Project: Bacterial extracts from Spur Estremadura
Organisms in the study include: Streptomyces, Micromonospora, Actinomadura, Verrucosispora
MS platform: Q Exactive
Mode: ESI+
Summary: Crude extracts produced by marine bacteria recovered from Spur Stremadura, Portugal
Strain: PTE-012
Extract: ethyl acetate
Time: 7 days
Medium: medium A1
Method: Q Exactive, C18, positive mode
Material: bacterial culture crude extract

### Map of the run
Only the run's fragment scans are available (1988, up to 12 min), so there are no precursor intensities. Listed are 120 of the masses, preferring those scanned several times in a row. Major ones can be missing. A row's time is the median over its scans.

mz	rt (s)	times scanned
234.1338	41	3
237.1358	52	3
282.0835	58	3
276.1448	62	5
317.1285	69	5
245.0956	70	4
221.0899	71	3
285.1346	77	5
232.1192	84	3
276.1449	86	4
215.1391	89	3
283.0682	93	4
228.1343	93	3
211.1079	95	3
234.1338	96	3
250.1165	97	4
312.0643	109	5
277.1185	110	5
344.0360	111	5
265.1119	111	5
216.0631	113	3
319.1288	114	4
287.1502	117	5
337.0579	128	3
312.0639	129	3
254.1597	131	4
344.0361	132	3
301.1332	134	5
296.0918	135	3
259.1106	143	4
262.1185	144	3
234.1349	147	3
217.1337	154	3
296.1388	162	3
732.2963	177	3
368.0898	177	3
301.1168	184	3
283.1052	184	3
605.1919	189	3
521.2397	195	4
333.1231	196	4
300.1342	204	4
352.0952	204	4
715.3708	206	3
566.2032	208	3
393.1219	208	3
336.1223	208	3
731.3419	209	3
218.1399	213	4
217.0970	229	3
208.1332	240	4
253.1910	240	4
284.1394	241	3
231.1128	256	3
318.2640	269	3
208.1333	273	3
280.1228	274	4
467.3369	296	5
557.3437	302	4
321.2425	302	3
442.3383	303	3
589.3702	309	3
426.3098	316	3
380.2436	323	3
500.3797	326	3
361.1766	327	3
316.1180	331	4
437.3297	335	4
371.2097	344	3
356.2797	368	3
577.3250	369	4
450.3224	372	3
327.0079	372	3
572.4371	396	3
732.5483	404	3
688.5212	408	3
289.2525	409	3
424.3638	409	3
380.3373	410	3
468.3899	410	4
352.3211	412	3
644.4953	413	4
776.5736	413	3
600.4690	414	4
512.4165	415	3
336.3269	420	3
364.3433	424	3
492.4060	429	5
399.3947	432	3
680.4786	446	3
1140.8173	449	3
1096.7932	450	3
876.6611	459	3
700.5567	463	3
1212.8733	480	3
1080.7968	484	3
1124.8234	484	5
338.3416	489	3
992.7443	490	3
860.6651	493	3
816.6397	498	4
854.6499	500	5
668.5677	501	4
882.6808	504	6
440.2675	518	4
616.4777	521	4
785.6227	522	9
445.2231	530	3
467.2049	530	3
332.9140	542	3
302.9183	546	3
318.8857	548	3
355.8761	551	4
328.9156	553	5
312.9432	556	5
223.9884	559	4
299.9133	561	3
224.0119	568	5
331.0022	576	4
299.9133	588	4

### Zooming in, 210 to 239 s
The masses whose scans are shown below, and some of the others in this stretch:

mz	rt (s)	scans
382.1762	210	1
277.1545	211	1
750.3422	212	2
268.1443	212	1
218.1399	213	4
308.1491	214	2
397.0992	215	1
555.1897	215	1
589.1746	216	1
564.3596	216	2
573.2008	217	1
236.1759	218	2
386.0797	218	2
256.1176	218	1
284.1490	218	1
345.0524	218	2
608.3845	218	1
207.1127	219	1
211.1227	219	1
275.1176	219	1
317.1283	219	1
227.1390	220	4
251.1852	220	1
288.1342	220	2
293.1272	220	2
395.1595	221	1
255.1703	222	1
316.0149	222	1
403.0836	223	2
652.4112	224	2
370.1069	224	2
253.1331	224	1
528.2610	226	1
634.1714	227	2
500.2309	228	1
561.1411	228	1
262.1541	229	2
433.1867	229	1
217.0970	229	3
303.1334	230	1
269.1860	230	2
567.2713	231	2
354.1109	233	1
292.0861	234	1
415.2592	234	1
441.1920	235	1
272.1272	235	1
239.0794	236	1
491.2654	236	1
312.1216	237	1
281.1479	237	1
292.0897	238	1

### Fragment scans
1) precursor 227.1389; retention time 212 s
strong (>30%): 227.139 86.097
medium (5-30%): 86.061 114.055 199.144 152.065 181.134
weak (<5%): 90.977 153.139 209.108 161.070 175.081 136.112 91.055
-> Ion formula C11H19N2O3+; adduct and structure open. Likely class: Carboxylic acids and derivatives.
Fragment ions:
  227.139 C11H19N2O3+ precursor
  199.144 C10H19N2O2+ (CO lost)
  181.134 C10H17N2O+ (CH2O2 lost)
  161.070 C9H9N2O+
  153.139 C9H17N2+ (C2H2O3 lost)
  136.112 C9H14N+ (C2H5NO3 lost)
  114.055 C5H8NO2+ (C6H11NO lost)
  91.055 C7H7+ (C4H12N2O3 lost)
  86.097 C5H12N+ (C6H7NO3 lost)
  86.061 C4H8NO+ (C7H11NO2 lost)

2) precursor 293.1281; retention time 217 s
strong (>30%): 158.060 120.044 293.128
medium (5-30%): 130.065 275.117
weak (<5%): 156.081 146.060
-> Ion formula C18H17N2O2+; adduct and structure open.
Fragment ions:
  293.128 C18H17N2O2+ precursor
  275.117 C18H15N2O+ (H2O lost)
  158.060 C10H8NO+ (C8H9NO lost)
  130.065 C9H8N+ (C9H9NO2 lost)
  120.044 C7H6NO+ (C11H11NO lost)

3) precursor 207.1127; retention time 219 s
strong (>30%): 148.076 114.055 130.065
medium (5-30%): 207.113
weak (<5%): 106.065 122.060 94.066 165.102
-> [M+H]+ of C11H14N2O2; best candidate, uncertain: N-Acetylkynuramine, CC(=O)NCCC(=O)c1ccccc1N.
Candidates for C11H14N2O2 [M+H]+, with the chance of each:
  66% N-Acetylkynuramine, CC(=O)NCCC(=O)c1ccccc1N
  34% none of these
Fragment ions:
  207.113 C11H15N2O2+ precursor
  148.076 C9H10NO+ (C2H5NO lost)
  130.065 C9H8N+ (C2H7NO2 lost)
  114.055 C5H8NO2+ (C6H7N lost)
  106.065 C7H8N+ (C4H7NO2 lost)

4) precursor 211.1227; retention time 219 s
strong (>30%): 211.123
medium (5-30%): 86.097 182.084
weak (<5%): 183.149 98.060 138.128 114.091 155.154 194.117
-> C14H15N2+; most likely C14H14N2 as [M+H]+. No structure assigned.

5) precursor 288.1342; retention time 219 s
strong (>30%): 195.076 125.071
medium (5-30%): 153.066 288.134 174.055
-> Ion formula C15H18N3O3+; adduct and structure open.
Fragment ions:
  288.134 C15H18N3O3+ precursor
  195.076 C9H11N2O3+ (C6H7N lost)
  174.055 C10H8NO2+ (C5H10N2O lost)
  153.066 C7H9N2O2+ (C8H9NO lost)
  125.071 C6H9N2O+ (C9H9NO2 lost)

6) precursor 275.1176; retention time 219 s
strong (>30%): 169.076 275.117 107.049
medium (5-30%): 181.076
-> C18H15N2O+; most likely C18H14N2O as [M+H]+. No structure assigned.
Candidates for C18H14N2O [M+H]+, with the chance of each:
  8% 4-[(2-hydroxyphenyl)methylamino]naphthalene-1-carbonitrile, N#Cc1ccc(NCc2ccccc2O)c2ccccc12
  7% Marinoquinoline D, Oc1ccc(Cc2nc3ccccc3c3cc[nH]c23)cc1
  85% none of these
Fragment ions:
  275.117 C18H15N2O+ precursor
  181.076 C12H9N2+ (C6H6O lost)
  169.076 C11H9N2+ (C7H6O lost)
  107.049 C7H7O+ (C11H8N2 lost)

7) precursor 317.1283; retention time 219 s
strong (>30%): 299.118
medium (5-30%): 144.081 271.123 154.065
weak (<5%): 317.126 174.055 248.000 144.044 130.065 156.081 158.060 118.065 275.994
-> C20H17N2O2+; most likely C20H16N2O2 as [M+H]+. No structure assigned.
Fragment ions:
  317.126 C20H17N2O2+ precursor
  299.118 C20H15N2O+ (H2O lost)
  271.123 C19H15N2+ (CH2O2 lost)
  174.055 C10H8NO2+ (C10H9N lost)
  154.065 C11H8N+ (C9H9NO2 lost)
  144.081 C10H10N+ (C10H7NO2 lost)

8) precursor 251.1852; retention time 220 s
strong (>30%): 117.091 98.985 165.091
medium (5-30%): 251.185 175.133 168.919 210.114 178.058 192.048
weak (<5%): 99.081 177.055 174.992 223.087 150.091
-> C12H27O5+; most likely C12H26O5 as [M+H]+. No structure assigned. Likely class: Organooxygen compounds. This scan alone may not settle the call.
Candidates for C12H26O5 [M+H]+, with the chance of each:
  26% CC(O)COCC(C)OC(C)COCC(C)O
  16% Tetrapropylene glycol, CC(O)COC(C)COC(C)COC(C)CO
  15% CC(O)COC(C)COCC(C)OCC(C)O
  8% 1-[2-[2-(2-hydroxypropoxy)propoxy]propoxy]propan-2-ol, CC(O)COCC(C)OCC(C)OCC(C)O
  8% 3-[3-[3-(3-hydroxypropoxy)propoxy]propoxy]propan-1-ol, OCCCOCCCOCCCOCCCO
  27% none of these
Fragment ions:
  251.185 C12H27O5+ precursor
  175.133 C9H19O3+ (C3H8O2 lost)
  117.091 C6H13O2+ (C6H14O3 lost)
  99.081 C6H11O+

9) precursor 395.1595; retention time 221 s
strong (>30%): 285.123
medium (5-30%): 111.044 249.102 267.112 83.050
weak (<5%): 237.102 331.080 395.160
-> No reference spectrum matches. Ranked ion formulas (unconfirmed): C22H23N2O5+ 0.68. The first would be C22H22N2O5 as [M+H]+. Assuming C22H23N2O5+: fragment formulas: 285.123 C16H17N2O3+, 267.112 C16H15N2O2+, 249.102 C16H13N2O+, 111.044 C6H7O2+, 83.050 C5H7O+. Precursor loses C6H10O4 to 249.102.

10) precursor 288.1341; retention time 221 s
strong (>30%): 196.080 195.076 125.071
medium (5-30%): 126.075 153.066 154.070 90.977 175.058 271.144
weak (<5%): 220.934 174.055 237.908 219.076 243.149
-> Ion formula C15H18N3O3+; adduct and structure open. This scan alone may not settle the call. Some main peaks are unassigned, so the spectrum may be mixed.

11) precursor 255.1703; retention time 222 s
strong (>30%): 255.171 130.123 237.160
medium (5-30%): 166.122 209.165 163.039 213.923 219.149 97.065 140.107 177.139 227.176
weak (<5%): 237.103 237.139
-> Best ion formula, uncertain: C13H23N2O3+.
Fragment ions:
  255.171 C13H23N2O3+ precursor
  237.160 C13H21N2O2+ (H2O lost)
  227.176 C12H23N2O2+ (CO lost)
  219.149 C13H19N2O+ (2 H2O lost)
  209.165 C12H21N2O+ (CH2O2 lost)
  177.139 C11H17N2+ (C2H6O3 lost)
  166.122 C10H16NO+ (C3H7NO2 lost)
  140.107 C8H14NO+ (C5H9NO2 lost)
  130.123 C7H16NO+ (C6H7NO2 lost)
  97.065 C6H9O+ (C7H14N2O2 lost)

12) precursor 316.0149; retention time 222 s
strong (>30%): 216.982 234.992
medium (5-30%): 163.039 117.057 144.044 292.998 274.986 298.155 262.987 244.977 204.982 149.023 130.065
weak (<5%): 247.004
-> Likely calcium adduct ion: CaC10H13N2O5Cl+.

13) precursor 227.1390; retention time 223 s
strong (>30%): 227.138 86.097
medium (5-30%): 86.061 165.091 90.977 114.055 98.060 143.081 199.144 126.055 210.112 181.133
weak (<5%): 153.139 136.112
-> C11H18N2O3, [M+H]+: cyclo(L-Leu-L-4-Hyp) or an isomer (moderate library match). C12CC(O)CN1C(=O)C(CC(C)C)NC2=O. Class: Carboxylic acids and derivatives.
Fragment ions:
  227.138 C11H19N2O3+ precursor
  199.144 C10H19N2O2+ (CO lost)
  181.133 C10H17N2O+ (CH2O2 lost)
  153.139 C9H17N2+ (C2H2O3 lost)
  143.081 C6H11N2O2+ (C5H8O lost)
  136.112 C9H14N+ (C2H5NO3 lost)
  114.055 C5H8NO2+ (C6H11NO lost)
  86.097 C5H12N+ (C6H7NO3 lost)
  86.061 C4H8NO+ (C7H11NO2 lost)

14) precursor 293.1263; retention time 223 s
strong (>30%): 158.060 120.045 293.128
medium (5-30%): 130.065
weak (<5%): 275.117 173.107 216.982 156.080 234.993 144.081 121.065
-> Ion formula C18H17N2O2+; adduct and structure open.
Fragment ions:
  293.128 C18H17N2O2+ precursor
  275.117 C18H15N2O+ (H2O lost)
  158.060 C10H8NO+ (C8H9NO lost)
  130.065 C9H8N+ (C9H9NO2 lost)
  120.045 C7H6NO+ (C11H11NO lost)

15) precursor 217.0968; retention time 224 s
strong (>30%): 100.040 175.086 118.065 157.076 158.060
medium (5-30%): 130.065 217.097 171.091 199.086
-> Ion formula C12H13N2O2+; adduct and structure open. Likely class: Indoles and derivatives.
Fragment ions:
  217.097 C12H13N2O2+ precursor
  199.086 C12H11N2O+ (H2O lost)
  175.086 C10H11N2O+ (C2H2O lost)
  171.091 C11H11N2+ (CH2O2 lost)
  158.060 C10H8NO+ (C2H5NO lost)
  157.076 C10H9N2+ (C2H4O2 lost)
  130.065 C9H8N+ (C3H5NO2 lost)
  118.065 C8H8N+ (C4H5NO2 lost)
  100.040 C4H6NO2+ (C8H7N lost)

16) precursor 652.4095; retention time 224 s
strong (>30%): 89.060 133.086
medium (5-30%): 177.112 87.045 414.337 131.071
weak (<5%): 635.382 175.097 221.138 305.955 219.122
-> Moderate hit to HO-PEG14-OH, OCCOCCOCCOCCOCCOCCOCCOCCOCCOCCOCCOCCOCCOCCO; C28H58O15 as [M+NH4]+. The formula is firmer than the structure.
Fragment ions:
  221.138 C10H21O5+
  177.112 C8H17O4+
  175.097 C8H15O4+
  133.086 C6H13O3+
  131.071 C6H11O3+
  89.060 C4H9O2+
  87.045 C4H7O2+

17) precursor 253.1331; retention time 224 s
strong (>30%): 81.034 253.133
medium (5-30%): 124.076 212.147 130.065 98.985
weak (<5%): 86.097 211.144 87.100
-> C16H17N2O+; most likely C16H16N2O as [M+H]+. No structure assigned.
Fragment ions:
  253.133 C16H17N2O+ precursor
  130.065 C9H8N+ (C7H9NO lost)
  124.076 C7H10NO+ (C9H7N lost)
  81.034 C5H5O+ (C11H12N2 lost)

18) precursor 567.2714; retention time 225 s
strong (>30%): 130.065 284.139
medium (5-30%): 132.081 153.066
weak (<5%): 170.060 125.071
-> Ion formula C32H35N6O4+; adduct and structure open. Likely class: Carboxylic acids and derivatives.
Fragment ions:
  284.139 C16H18N3O2+
  153.066 C7H9N2O2+
  132.081 C9H10N+
  130.065 C9H8N+

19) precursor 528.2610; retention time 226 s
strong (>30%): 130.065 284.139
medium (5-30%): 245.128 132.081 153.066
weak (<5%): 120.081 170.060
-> Ion formula C30H34N5O4+; adduct and structure open.
Fragment ions:
  284.139 C16H18N3O2+
  245.128 C14H17N2O2+
  153.066 C7H9N2O2+
  132.081 C9H10N+
  130.065 C9H8N+

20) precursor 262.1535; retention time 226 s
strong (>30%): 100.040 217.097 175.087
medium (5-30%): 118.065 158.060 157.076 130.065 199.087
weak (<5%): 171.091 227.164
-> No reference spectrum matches. Ranked ion formulas (unconfirmed): C14H20N3O2+ 0.20. Precursor loses C2H7N to 217.097. Low-mass fragments fit 157.076 C10H9N2+, 130.065 C9H8N+, 118.065 C8H8N+, 100.040 C4H6NO2+.

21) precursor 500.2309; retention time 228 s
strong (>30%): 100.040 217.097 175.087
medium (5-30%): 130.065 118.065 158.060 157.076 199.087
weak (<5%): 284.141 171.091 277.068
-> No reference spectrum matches. No formula scored well. Low-mass fragments fit 157.076 C10H9N2+, 130.065 C9H8N+, 118.065 C8H8N+, 100.040 C4H6NO2+.

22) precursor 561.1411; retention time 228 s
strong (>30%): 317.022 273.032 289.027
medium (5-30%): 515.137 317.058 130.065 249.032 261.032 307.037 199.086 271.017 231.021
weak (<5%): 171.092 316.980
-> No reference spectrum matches. Ranked ion formulas (unconfirmed): C19H33N2O13S2+ 0.12. Precursor loses CH2O2 to 515.137. Low-mass fragments fit 130.065 C9H8N+.

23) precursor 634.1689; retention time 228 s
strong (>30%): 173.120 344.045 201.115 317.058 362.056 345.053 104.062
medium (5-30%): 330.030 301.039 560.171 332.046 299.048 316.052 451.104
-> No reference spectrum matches. No formula scored well. Precursor loses C2H2O3 to 560.171.

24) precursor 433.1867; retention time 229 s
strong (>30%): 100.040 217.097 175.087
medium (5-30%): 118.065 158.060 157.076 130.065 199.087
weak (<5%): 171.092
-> Ion formula C24H25N4O4+; adduct and structure open. Likely class: Indoles and derivatives.
Fragment ions:
  217.097 C12H13N2O2+
  199.087 C12H11N2O+
  175.087 C10H11N2O+
  158.060 C10H8NO+
  157.076 C10H9N2+
  130.065 C9H8N+
  118.065 C8H8N+
  100.040 C4H6NO2+

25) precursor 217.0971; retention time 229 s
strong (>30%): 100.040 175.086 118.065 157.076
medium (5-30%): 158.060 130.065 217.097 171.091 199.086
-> Ion formula C12H13N2O2+; adduct and structure open. Likely class: Indoles and derivatives.
Fragment ions:
  217.097 C12H13N2O2+ precursor
  199.086 C12H11N2O+ (H2O lost)
  175.086 C10H11N2O+ (C2H2O lost)
  171.091 C11H11N2+ (CH2O2 lost)
  158.060 C10H8NO+ (C2H5NO lost)
  157.076 C10H9N2+ (C2H4O2 lost)
  130.065 C9H8N+ (C3H5NO2 lost)
  118.065 C8H8N+ (C4H5NO2 lost)
  100.040 C4H6NO2+ (C8H7N lost)

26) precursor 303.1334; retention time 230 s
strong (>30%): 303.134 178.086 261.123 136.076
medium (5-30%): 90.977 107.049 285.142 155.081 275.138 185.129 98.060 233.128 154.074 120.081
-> C16H19N2O4+; most likely C16H18N2O4 as [M+H]+. No structure assigned.
Candidates for C16H18N2O4 [M+H]+, with the chance of each:
  13% CC(=O)Oc1ccc(CC2NC(=O)C3CCCN3C2=O)cc1 (in silico)
  87% none of these
Fragment ions:
  303.134 C16H19N2O4+ precursor
  275.138 C15H19N2O3+ (CO lost)
  261.123 C14H17N2O3+ (C2H2O lost)
  233.128 C13H17N2O2+ (C3H2O2 lost)
  178.086 C10H12NO2+ (C6H7NO2 lost)
  155.081 C7H11N2O2+ (C9H8O2 lost)
  154.074 C7H10N2O2+•
  136.076 C8H10NO+ (C8H9NO3 lost)
  120.081 C8H10N+ (C8H9NO4 lost)
  107.049 C7H7O+ (C9H12N2O3 lost)
  98.060 C5H8NO+

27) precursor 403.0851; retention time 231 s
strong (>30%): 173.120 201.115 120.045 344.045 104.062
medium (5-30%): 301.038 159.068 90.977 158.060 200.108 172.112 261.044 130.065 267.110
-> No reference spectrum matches. No formula scored well. Low-mass fragments fit 172.112 C12H14N+, 130.065 C9H8N+.

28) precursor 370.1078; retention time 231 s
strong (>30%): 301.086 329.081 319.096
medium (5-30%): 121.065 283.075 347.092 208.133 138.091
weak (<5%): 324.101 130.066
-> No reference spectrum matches. Ranked ion formulas (unconfirmed): C17H22Cl2N3O2+ 0.34; C15H20N3O6S+ 0.29.

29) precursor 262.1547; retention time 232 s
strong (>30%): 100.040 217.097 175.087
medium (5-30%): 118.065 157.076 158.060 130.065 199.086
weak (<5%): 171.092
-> Level 4: C14H20N3O2+.
Fragment ions:
  217.097 C12H13N2O2+ (C2H7N lost)
  199.086 C12H11N2O+
  175.087 C10H11N2O+ (C4H9NO lost)
  158.060 C10H8NO+ (C4H12N2O lost)
  157.076 C10H9N2+ (C4H11NO2 lost)
  130.065 C9H8N+ (C5H12N2O2 lost)
  118.065 C8H8N+ (C6H12N2O2 lost)
  100.040 C4H6NO2+ (C10H14N2 lost)

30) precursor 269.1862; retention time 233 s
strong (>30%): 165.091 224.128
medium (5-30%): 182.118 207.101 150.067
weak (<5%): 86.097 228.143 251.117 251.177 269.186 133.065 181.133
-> Formula C14H24N2O3 ([M+H]+), rings plus double bonds: 4. No structure assigned.
Fragment ions:
  269.186 C14H25N2O3+ precursor
  224.128 C12H18NO3+ (C2H7N lost)
  182.118 C10H16NO2+ (C4H9NO lost)
  165.091 C10H13O2+ (C4H12N2O lost)

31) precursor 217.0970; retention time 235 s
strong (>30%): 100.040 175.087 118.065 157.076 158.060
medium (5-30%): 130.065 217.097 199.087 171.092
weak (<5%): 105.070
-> Ion formula C12H13N2O2+; adduct and structure open. Likely class: Indoles and derivatives.
Fragment ions:
  217.097 C12H13N2O2+ precursor
  199.087 C12H11N2O+ (H2O lost)
  175.087 C10H11N2O+ (C2H2O lost)
  171.092 C11H11N2+ (CH2O2 lost)
  158.060 C10H8NO+ (C2H5NO lost)
  157.076 C10H9N2+ (C2H4O2 lost)
  130.065 C9H8N+ (C3H5NO2 lost)
  118.065 C8H8N+ (C4H5NO2 lost)
  100.040 C4H6NO2+ (C8H7N lost)

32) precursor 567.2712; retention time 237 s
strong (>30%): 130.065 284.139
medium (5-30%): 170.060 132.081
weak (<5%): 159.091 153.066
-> Ion formula C32H35N6O4+; adduct and structure open. Likely class: Carboxylic acids and derivatives.
Fragment ions:
  284.139 C16H18N3O2+
  170.060 C11H8NO+
  132.081 C9H10N+
  130.065 C9H8N+

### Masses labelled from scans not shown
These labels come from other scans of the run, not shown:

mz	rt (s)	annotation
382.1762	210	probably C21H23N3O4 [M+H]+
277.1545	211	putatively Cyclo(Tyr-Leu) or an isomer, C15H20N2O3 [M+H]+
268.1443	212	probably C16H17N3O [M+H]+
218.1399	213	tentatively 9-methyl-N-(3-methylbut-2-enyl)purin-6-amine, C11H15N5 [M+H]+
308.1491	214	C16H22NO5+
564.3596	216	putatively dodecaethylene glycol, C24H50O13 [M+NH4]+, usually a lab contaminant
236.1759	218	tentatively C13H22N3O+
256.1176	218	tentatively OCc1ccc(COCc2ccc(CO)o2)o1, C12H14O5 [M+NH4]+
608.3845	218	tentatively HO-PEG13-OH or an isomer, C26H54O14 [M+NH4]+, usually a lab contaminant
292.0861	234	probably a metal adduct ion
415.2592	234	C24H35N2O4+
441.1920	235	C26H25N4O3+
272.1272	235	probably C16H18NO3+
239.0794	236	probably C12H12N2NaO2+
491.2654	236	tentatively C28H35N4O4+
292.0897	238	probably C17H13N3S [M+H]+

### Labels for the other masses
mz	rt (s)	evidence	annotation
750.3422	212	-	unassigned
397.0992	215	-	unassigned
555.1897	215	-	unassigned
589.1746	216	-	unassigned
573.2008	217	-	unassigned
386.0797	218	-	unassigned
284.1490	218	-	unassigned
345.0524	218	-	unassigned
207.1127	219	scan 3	tentatively N-Acetylkynuramine, C11H14N2O2 [M+H]+
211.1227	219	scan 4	probably C14H14N2 [M+H]+
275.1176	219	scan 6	probably C18H14N2O [M+H]+
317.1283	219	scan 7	probably C20H16N2O2 [M+H]+
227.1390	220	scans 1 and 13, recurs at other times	tentatively cyclo(L-Leu-L-4-Hyp) or an isomer, C11H18N2O3 [M+H]+ (perhaps background, or a peak's tail)
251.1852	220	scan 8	probably C12H26O5 [M+H]+
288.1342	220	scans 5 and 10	C15H18N3O3+
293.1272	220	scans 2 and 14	C18H17N2O2+
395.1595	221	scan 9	unassigned
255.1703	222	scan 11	tentatively C13H23N2O3+
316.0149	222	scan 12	probably a calcium adduct ion
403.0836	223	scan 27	unassigned
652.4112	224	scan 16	tentatively HO-PEG14-OH or an isomer, C28H58O15 [M+NH4]+, usually a lab contaminant
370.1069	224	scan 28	unassigned
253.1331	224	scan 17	probably C16H16N2O [M+H]+
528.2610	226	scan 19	C30H34N5O4+
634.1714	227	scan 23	unassigned
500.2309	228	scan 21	unassigned
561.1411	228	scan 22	unassigned
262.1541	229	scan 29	C14H20N3O2+
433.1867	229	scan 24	C24H25N4O4+
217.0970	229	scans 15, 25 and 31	C12H13N2O2+
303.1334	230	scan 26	probably C16H18N2O4 [M+H]+
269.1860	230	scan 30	probably C14H24N2O3 [M+H]+
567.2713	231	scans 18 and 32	C32H35N6O4+
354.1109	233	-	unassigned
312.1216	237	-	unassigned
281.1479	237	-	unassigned